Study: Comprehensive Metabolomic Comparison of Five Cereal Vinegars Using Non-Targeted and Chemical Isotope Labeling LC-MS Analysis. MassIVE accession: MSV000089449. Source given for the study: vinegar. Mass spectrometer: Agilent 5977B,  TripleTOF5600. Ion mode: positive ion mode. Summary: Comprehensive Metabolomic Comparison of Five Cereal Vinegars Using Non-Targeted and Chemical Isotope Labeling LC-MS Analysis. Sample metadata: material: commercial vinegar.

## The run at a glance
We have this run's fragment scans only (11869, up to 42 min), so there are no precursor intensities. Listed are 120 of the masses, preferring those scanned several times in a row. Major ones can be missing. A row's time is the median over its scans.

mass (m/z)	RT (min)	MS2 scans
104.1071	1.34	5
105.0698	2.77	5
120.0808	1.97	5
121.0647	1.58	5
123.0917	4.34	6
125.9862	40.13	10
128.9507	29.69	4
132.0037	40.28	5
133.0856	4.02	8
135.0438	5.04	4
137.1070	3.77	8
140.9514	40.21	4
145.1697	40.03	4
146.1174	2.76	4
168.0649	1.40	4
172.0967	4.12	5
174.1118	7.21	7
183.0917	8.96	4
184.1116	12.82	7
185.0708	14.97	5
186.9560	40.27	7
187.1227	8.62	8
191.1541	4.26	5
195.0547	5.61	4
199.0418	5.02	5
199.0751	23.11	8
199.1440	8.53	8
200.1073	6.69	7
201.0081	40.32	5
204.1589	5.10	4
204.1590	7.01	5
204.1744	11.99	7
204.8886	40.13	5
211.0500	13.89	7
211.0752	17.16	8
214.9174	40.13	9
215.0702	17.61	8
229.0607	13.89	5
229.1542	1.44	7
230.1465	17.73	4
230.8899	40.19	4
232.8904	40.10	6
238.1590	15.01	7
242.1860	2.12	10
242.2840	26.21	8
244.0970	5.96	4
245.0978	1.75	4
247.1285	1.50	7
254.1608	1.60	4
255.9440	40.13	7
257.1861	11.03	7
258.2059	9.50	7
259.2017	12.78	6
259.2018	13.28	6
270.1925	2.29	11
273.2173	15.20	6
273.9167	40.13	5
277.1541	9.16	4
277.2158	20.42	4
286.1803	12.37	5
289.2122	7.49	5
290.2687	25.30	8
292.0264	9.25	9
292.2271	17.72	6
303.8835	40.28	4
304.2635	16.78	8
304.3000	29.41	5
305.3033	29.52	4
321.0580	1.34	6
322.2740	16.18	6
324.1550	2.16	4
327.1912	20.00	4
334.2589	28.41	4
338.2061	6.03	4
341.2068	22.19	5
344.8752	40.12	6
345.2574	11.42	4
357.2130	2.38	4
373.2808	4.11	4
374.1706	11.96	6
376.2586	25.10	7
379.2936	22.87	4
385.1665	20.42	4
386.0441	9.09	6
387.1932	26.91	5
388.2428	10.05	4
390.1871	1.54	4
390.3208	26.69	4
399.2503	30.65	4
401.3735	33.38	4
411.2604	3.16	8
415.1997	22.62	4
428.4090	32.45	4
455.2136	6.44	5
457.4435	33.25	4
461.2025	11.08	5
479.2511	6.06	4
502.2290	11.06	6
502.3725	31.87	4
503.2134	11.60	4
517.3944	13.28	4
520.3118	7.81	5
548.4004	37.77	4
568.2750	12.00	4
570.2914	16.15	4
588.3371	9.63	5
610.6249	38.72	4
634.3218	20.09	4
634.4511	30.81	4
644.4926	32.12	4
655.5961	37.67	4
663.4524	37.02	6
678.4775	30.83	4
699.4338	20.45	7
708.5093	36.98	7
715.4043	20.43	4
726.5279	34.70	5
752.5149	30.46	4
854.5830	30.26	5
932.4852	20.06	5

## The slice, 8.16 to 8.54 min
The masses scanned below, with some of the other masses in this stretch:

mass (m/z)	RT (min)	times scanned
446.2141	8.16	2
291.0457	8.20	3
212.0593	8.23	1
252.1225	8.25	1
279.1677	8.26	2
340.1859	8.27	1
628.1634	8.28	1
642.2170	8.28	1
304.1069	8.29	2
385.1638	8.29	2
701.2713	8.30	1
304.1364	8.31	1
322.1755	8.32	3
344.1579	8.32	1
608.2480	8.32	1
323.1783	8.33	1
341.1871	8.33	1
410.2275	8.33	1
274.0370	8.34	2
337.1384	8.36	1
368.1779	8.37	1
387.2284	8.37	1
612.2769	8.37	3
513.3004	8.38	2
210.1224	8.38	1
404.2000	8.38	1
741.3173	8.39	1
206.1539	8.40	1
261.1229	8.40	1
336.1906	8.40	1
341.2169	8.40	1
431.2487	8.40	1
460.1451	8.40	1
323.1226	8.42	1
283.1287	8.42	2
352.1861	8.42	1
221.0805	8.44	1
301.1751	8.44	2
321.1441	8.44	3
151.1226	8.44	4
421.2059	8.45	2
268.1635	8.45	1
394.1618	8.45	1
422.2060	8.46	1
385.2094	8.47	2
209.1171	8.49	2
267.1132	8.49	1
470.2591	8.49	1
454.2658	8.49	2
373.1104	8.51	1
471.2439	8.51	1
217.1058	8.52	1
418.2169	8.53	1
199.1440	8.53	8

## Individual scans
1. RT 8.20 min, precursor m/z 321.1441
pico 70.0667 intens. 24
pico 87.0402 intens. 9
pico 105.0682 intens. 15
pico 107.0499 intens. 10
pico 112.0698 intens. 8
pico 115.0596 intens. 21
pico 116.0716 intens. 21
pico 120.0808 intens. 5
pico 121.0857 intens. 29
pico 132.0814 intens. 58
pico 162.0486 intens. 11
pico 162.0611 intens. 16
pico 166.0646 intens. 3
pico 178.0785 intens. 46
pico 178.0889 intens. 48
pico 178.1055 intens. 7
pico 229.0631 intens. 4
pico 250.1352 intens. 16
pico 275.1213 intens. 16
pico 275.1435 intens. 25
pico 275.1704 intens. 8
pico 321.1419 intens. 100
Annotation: Ion formula probably C16H21N2O5+.

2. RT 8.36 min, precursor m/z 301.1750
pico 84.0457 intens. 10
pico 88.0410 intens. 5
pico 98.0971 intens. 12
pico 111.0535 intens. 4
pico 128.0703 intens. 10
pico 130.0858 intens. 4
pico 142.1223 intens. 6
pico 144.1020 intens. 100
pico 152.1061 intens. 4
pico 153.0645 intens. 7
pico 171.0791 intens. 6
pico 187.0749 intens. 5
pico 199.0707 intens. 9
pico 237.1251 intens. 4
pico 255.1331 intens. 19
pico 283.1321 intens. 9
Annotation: Ion formula probably C14H25N2O5+. (p = 0.80).
Peaks:
- 84.0457 C4H6NO+
- 98.0971 C6H12N+
- 128.0703 C6H10NO2+
- 142.1223 C8H16NO+
- 144.1020 C7H14NO2+
- 152.1061 C9H14NO+
- 187.0749 C12H11O2+
- 199.0707 C8H11N2O4+
- 255.1331 C12H19N2O4+ (C2H6O lost)

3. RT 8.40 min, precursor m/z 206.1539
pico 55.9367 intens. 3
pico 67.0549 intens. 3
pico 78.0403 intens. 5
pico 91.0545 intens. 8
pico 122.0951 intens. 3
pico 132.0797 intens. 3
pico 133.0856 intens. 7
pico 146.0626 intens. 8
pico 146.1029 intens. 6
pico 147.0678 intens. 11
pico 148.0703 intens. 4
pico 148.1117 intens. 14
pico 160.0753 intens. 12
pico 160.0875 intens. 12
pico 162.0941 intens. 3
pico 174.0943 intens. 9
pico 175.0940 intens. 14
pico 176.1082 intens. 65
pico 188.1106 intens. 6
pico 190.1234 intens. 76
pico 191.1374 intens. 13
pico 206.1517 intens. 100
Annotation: Tentative formulas, best first: C13H20NO+, score 0.80. If right, neutral C13H19NO, [M+H]+. Under C13H20NO+: fragment formulas: 190.1234 C12H16NO+, 176.1082 C11H14NO+, 148.1117 C10H14N+, 91.0545 C7H7+. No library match.

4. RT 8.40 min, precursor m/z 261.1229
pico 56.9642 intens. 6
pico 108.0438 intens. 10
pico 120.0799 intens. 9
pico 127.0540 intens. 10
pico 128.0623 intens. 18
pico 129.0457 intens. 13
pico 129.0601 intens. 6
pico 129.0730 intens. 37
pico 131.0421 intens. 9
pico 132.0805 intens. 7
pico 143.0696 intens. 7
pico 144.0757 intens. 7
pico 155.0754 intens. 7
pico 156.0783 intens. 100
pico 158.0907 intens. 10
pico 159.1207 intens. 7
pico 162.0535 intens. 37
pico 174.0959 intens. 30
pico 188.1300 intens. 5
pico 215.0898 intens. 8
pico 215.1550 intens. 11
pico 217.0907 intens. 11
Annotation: Likely formula C14H16N2O3 ([M+H]+, ion C14H17N2O3+). (p = 0.82).
Peaks:
- 108.0438 C6H6NO+
- 120.0799 C8H10N+
- 127.0540 C10H7+
- 129.0457 C8H5N2+
- 132.0805 C9H10N+
- 143.0696 C7H11O3+

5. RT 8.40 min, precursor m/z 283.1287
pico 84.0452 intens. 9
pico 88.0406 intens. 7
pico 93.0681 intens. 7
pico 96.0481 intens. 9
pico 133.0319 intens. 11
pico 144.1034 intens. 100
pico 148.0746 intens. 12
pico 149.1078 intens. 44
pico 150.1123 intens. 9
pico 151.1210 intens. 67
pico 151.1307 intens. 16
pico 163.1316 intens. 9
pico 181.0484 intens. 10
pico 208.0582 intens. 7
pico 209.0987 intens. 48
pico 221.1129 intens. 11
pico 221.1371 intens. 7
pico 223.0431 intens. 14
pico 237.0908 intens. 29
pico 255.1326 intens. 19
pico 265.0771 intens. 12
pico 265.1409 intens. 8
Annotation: Fragments with one fitting formula: 88.0406 C3H6NO2+, 84.0452 C4H6NO+. No formula scored well. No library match.

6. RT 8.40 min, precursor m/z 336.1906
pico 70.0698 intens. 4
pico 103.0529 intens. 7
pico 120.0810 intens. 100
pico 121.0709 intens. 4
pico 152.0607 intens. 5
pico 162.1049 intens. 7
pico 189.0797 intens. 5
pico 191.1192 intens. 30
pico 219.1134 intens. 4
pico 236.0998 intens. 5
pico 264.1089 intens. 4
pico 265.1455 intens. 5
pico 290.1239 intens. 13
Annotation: [M+H]+ of C17H25N3O4; a weak lead is Ala-Phe-Val, CC(N)C(=O)NC(Cc1ccccc1)C(=O)NC(C(=O)O)C(C)C or something close to it. (p = 0.52).
Candidates for C17H25N3O4 [M+H]+, with the chance of each:
- 32% Ala-Phe-Val, CC(N)C(=O)NC(Cc1ccccc1)C(=O)NC(C(=O)O)C(C)C
- 68% none of these
Peaks:
- 120.0810 C8H10N+
- 191.1192 C11H15N2O+
- 265.1455 C15H21O4+ (C2H5N3 lost)

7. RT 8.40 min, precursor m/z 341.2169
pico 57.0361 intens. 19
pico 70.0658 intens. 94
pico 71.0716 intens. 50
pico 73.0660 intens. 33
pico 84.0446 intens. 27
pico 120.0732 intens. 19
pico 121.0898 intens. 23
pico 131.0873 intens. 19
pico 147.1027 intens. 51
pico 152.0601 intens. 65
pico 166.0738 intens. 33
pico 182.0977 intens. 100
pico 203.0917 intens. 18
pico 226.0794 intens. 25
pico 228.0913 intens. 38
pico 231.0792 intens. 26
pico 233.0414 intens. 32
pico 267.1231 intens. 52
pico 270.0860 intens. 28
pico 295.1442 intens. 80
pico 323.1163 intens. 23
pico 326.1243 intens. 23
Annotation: Fragments with one fitting formula: 84.0446 C4H6NO+, 73.0660 C4H9O+, 70.0658 C4H8N+. No formula scored well. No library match.

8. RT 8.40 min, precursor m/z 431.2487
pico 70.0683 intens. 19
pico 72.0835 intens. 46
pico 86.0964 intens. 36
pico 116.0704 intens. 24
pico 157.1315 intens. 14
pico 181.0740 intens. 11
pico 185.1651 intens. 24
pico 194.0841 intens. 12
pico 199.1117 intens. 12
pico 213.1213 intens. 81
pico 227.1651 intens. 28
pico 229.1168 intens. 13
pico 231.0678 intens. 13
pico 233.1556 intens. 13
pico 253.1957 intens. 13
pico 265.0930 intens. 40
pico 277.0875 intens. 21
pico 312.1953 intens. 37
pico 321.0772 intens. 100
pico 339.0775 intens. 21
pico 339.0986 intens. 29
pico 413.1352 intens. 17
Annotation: Fragments with one fitting formula: 116.0704 C5H10NO2+, 86.0964 C5H12N+. No formula scored well. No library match.

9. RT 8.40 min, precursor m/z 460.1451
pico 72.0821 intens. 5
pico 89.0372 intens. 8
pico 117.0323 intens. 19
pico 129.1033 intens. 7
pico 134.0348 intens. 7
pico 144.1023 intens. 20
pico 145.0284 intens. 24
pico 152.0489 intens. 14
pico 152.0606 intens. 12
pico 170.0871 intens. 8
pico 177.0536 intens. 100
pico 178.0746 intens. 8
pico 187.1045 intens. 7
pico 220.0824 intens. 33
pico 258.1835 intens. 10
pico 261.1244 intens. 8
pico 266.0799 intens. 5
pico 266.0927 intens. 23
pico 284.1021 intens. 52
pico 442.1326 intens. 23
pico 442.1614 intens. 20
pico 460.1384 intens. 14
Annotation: Fragments with one fitting formula: 129.1033 C6H13N2O+, 72.0821 C4H10N+. No formula scored well. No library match.

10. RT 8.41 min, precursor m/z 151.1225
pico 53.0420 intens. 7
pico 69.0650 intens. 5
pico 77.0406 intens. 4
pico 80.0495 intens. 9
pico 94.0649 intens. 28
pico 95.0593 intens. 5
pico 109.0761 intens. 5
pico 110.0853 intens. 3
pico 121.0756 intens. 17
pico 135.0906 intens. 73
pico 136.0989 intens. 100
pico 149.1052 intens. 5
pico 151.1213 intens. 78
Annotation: Formula C9H14N2, ion [M+H]+. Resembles Diethylmethyl pyrazine (CCc1ncc(C)nc1CC) but not peak for peak; possibly an isomer. Class: Organoheterocyclic compounds > Diazines.
Peaks:
- 80.0495 C5H6N+ (C4H9N lost)
- 94.0649 C6H8N+ (C3H7N lost)
- 95.0593 C5H7N2+ (C4H8 lost)
- 109.0761 C6H9N2+ (C3H6 lost)
- 121.0756 C7H9N2+ (C2H6 lost)
- 135.0906 C8H11N2+ (CH4 lost)
- 151.1213 C9H15N2+ precursor

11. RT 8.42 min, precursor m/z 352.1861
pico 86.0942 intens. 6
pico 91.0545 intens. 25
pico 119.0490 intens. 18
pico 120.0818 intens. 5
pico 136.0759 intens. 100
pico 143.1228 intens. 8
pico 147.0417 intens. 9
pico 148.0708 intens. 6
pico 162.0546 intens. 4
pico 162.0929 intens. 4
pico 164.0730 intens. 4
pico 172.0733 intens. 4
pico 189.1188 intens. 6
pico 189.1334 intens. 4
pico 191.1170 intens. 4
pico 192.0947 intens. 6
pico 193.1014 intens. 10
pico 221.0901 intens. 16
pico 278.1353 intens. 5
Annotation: [M+H]+ of C17H25N3O5; a weak lead is Tyr-Gly-Leu, CC(C)CC(NC(=O)CNC(=O)C(N)Cc1ccc(O)cc1)C(=O)O or something close to it. (p = 0.52).
Candidates for C17H25N3O5 [M+H]+, with the chance of each:
- 24% Tyr-Gly-Leu, CC(C)CC(NC(=O)CNC(=O)C(N)Cc1ccc(O)cc1)C(=O)O
- 7% Tyr-Gly-Ile, CCC(C)C(NC(=O)CNC(=O)C(N)Cc1ccc(O)cc1)C(=O)O
- 69% none of these
Peaks:
- 91.0545 C7H7+
- 119.0490 C8H7O+
- 120.0818 C8H10N+
- 136.0759 C8H10NO+
- 148.0708 C4H10N3O3+
- 193.1014 C15H13+

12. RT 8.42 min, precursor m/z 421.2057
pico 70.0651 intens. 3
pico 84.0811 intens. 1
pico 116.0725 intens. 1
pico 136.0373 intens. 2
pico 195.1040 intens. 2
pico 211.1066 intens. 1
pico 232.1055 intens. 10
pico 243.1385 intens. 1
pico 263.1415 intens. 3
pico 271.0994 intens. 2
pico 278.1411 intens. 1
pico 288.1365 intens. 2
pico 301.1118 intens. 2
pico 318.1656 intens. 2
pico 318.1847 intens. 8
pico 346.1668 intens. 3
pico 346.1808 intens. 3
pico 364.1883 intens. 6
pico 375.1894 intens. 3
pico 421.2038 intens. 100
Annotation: Likely formula C18H30N4O6 ([M+Na]+, ion C18H30N4NaO6+). (p = 0.80). Class: Polypeptides. Another ion of the same compound would help confirm this.
Peaks:
- 70.0651 C4H8N+
- 84.0811 C5H10N+
- 136.0373 C5H7NNaO2+
- 232.1055 C10H15N3NaO2+
- 243.1385 C16H19O2+
- 271.0994 C8H16N4NaO5+
- 278.1411 C15H20NO4+
- 301.1118 C9H18N4NaO6+
- 364.1883 C18H26N3O5+
- 421.2038 C18H30N4NaO6+ precursor

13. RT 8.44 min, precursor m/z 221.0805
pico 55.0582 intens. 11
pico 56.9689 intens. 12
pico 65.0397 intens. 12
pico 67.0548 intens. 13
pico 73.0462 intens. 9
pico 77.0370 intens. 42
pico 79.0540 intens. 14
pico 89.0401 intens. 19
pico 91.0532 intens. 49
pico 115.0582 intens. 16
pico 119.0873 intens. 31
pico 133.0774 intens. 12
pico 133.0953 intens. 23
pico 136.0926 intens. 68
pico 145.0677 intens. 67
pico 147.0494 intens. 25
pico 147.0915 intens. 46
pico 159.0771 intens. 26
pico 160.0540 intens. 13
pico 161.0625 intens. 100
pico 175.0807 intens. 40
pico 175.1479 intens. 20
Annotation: Likely formula C12H12O4 ([M+H]+, ion C12H13O4+). Much of the strong signal is not assigned to this ion.

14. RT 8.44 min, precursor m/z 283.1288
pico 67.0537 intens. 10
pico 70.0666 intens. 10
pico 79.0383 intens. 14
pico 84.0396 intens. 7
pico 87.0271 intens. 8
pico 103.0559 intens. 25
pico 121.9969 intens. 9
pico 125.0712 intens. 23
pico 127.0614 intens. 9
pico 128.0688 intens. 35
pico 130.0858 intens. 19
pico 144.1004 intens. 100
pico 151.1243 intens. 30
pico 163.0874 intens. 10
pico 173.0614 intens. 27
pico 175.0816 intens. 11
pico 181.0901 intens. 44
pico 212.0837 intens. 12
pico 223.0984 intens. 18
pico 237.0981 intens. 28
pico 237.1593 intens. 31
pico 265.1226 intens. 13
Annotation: Fragments with one fitting formula: 151.1243 C9H15N2+, 79.0383 C2H7O3+. Tentative formulas, best first: C14H15N6O+, score 0.12. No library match.

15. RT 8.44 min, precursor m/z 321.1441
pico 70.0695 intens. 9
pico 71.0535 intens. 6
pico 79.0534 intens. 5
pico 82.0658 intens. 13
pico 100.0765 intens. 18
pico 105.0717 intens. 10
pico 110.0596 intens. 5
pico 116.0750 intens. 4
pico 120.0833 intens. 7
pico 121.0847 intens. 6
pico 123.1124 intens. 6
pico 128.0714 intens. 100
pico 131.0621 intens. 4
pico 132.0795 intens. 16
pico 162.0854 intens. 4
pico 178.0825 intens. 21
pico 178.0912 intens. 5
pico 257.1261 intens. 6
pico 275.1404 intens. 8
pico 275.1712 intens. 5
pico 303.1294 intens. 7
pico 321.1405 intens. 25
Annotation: Likely formula C16H20N2O5 ([M+H]+, ion C16H21N2O5+). (p = 0.94). Class: Carboxylic acids and derivatives.
Candidates for C16H20N2O5 [M+H]+, with the chance of each:
- 19% O=C(CN1CCCC1C(=O)O)NC(Cc1ccccc1)C(=O)O (in silico)
- 81% none of these
Peaks:
- 79.0534 C6H7+
- 82.0658 C5H8N+
- 100.0765 C5H10NO+
- 110.0596 C6H8NO+
- 128.0714 C6H10NO2+
- 275.1404 C15H19N2O3+ (CH2O2 lost)

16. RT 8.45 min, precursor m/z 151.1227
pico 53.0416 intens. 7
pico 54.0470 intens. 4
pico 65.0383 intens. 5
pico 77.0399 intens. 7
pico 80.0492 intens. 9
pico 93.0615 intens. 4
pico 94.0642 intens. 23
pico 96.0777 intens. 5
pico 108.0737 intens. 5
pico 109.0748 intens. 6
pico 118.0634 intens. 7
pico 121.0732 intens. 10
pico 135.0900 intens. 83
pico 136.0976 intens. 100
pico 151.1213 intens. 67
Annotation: Fragments with one fitting formula: 136.0976 C5H14NO3+, 80.0492 C5H6N+. No formula scored well. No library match.

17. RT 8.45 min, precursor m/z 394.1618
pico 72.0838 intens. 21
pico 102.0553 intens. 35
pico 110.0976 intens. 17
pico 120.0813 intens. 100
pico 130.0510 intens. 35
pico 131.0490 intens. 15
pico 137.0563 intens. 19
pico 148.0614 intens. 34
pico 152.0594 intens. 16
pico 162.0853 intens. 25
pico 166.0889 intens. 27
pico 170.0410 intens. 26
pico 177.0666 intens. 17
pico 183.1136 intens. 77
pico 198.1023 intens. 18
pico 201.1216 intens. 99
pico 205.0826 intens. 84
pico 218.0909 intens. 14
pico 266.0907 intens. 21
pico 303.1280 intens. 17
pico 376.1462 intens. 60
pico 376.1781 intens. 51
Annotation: Fragments with one fitting formula: 120.0813 C8H10N+, 110.0976 C7H12N+, 102.0553 C4H8NO2+. No formula scored well. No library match.

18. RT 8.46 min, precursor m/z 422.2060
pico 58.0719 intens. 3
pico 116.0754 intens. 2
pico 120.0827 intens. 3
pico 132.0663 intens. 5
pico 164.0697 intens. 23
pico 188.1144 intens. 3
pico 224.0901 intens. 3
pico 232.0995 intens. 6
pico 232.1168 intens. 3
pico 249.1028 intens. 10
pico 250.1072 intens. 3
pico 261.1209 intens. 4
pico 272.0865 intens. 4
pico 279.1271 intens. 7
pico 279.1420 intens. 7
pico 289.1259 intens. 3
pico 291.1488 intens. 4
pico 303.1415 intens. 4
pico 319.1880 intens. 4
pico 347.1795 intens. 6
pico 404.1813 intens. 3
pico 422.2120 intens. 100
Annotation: Fragments with one fitting formula: 132.0663 C5H10NO3+. No formula scored well. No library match.

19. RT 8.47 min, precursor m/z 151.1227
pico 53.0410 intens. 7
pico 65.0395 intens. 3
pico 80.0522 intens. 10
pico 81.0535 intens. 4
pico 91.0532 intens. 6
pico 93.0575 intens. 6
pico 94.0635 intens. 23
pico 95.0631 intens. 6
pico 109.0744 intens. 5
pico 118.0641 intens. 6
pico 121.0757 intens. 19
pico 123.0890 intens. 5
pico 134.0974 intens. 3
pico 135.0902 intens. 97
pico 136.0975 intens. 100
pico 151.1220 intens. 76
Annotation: Fragments with one fitting formula: 136.0975 C5H14NO3+, 121.0757 C7H9N2+. No formula scored well. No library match.

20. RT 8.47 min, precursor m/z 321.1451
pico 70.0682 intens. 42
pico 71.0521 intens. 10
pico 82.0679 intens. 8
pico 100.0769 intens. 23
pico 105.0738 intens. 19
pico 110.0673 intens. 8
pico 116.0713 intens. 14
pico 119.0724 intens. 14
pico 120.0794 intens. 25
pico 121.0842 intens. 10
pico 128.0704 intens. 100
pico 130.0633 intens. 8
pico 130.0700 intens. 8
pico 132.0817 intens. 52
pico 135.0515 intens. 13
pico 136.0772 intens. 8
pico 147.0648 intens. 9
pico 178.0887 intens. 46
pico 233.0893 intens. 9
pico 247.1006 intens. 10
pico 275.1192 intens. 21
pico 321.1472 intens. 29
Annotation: Likely formula C16H20N2O5 ([M+H]+, ion C16H21N2O5+). (p = 0.90). Class: Carboxylic acids and derivatives. A better scan would help confirm this.
Candidates for C16H20N2O5 [M+H]+, with the chance of each:
- 17% O=C(CN1CCCC1C(=O)O)NC(Cc1ccccc1)C(=O)O (in silico)
- 83% none of these
Peaks:
- 100.0769 C5H10NO+
- 116.0713 C5H10NO2+
- 128.0704 C6H10NO2+
- 132.0817 C9H10N+
- 147.0648 C6H11O4+
- 321.1472 C16H21N2O5+ precursor

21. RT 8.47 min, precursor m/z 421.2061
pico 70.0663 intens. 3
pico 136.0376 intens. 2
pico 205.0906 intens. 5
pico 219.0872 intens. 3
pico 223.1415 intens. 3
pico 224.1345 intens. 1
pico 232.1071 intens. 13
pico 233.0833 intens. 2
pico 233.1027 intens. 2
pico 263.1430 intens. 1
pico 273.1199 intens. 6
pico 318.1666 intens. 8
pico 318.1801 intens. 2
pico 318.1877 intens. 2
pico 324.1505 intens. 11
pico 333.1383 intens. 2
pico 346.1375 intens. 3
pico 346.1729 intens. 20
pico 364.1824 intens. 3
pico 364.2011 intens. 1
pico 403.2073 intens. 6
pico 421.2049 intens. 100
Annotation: Likely formula C18H30N4O6 ([M+Na]+, ion C18H30N4NaO6+). (p = 0.81). Class: Polypeptides. Another ion of the same compound would help confirm this.
Peaks:
- 70.0663 C4H8N+
- 136.0376 C5H7NNaO2+
- 205.0906 C4H14N4NaO4+
- 346.1375 C15H21N3NaO5+ (C3H9NO lost)
- 346.1729 C16H25N3NaO4+ (C2H5NO2 lost)
- 364.1824 C16H27N3NaO5+ (C2H3NO lost)
- 421.2049 C18H30N4NaO6+ precursor

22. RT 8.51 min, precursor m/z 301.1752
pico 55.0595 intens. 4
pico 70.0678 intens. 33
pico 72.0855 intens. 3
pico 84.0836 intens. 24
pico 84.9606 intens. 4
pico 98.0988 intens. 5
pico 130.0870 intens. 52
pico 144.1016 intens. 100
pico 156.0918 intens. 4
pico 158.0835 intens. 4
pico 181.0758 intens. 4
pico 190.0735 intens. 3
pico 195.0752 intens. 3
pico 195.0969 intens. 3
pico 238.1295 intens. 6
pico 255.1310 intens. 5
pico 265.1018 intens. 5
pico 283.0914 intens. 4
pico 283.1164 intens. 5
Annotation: Ion formula probably C14H25N2O5+. A better scan would help confirm this. (p = 0.78).
Peaks:
- 130.0870 C6H12NO2+
- 144.1016 C7H14NO2+

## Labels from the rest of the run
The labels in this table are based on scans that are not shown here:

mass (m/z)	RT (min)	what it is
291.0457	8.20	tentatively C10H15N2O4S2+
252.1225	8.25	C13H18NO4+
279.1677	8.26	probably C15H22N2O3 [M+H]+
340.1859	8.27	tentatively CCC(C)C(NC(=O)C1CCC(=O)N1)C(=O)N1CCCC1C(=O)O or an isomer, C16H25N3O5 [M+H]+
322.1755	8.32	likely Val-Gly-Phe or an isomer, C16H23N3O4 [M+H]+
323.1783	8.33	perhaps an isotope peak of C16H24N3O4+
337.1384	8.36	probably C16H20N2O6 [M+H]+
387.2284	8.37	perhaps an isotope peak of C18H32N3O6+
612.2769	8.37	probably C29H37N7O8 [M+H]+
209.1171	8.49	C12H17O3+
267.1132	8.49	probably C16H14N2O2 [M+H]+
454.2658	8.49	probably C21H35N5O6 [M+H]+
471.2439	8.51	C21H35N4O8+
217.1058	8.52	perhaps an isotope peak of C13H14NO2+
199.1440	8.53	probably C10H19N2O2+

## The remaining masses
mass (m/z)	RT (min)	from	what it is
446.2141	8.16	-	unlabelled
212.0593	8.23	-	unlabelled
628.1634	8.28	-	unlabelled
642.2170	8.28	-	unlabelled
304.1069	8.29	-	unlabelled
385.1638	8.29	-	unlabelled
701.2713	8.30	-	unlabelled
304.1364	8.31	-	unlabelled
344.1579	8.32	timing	probably [M+Na]+ of the molecule that gives 322.1755 (likely Val-Gly-Phe or an isomer)
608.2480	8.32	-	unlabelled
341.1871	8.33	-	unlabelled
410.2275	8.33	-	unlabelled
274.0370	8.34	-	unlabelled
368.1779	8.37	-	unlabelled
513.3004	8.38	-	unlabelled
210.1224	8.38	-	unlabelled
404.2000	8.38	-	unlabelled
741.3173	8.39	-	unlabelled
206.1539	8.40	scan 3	unlabelled
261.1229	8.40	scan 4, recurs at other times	probably C14H16N2O3 [M+H]+ (perhaps background, or a peak's tail)
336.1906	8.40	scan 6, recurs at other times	tentatively Ala-Phe-Val or an isomer, C17H25N3O4 [M+H]+ (perhaps background, or a peak's tail)
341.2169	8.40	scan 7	unlabelled
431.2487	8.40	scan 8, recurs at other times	unlabelled (perhaps background, or a peak's tail)
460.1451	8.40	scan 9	unlabelled
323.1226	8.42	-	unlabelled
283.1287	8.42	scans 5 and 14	unlabelled
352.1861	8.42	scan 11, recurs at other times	tentatively Tyr-Gly-Leu or an isomer, C17H25N3O5 [M+H]+ (perhaps background, or a peak's tail)
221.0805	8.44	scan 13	probably C12H12O4 [M+H]+ (the spectrum may be mixed)
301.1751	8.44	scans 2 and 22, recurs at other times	tentatively C14H25N2O5+ (perhaps background, or a peak's tail)
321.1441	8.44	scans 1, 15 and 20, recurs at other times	probably C16H20N2O5 [M+H]+ (perhaps background, or a peak's tail)
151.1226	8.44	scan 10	tentatively Diethylmethyl pyrazine or an isomer, C9H14N2 [M+H]+
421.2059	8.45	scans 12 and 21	probably C18H30N4O6 [M+Na]+
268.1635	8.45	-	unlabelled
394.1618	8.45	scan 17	unlabelled
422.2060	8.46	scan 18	unlabelled
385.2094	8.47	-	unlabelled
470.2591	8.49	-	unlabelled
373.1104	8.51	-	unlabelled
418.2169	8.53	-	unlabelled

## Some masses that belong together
- At 8.32 min, 2 masses probably come from one molecule, likely Val-Gly-Phe or an isomer (C16H23N3O4): 322.1755 [M+H]+ and 344.1579 [M+Na]+.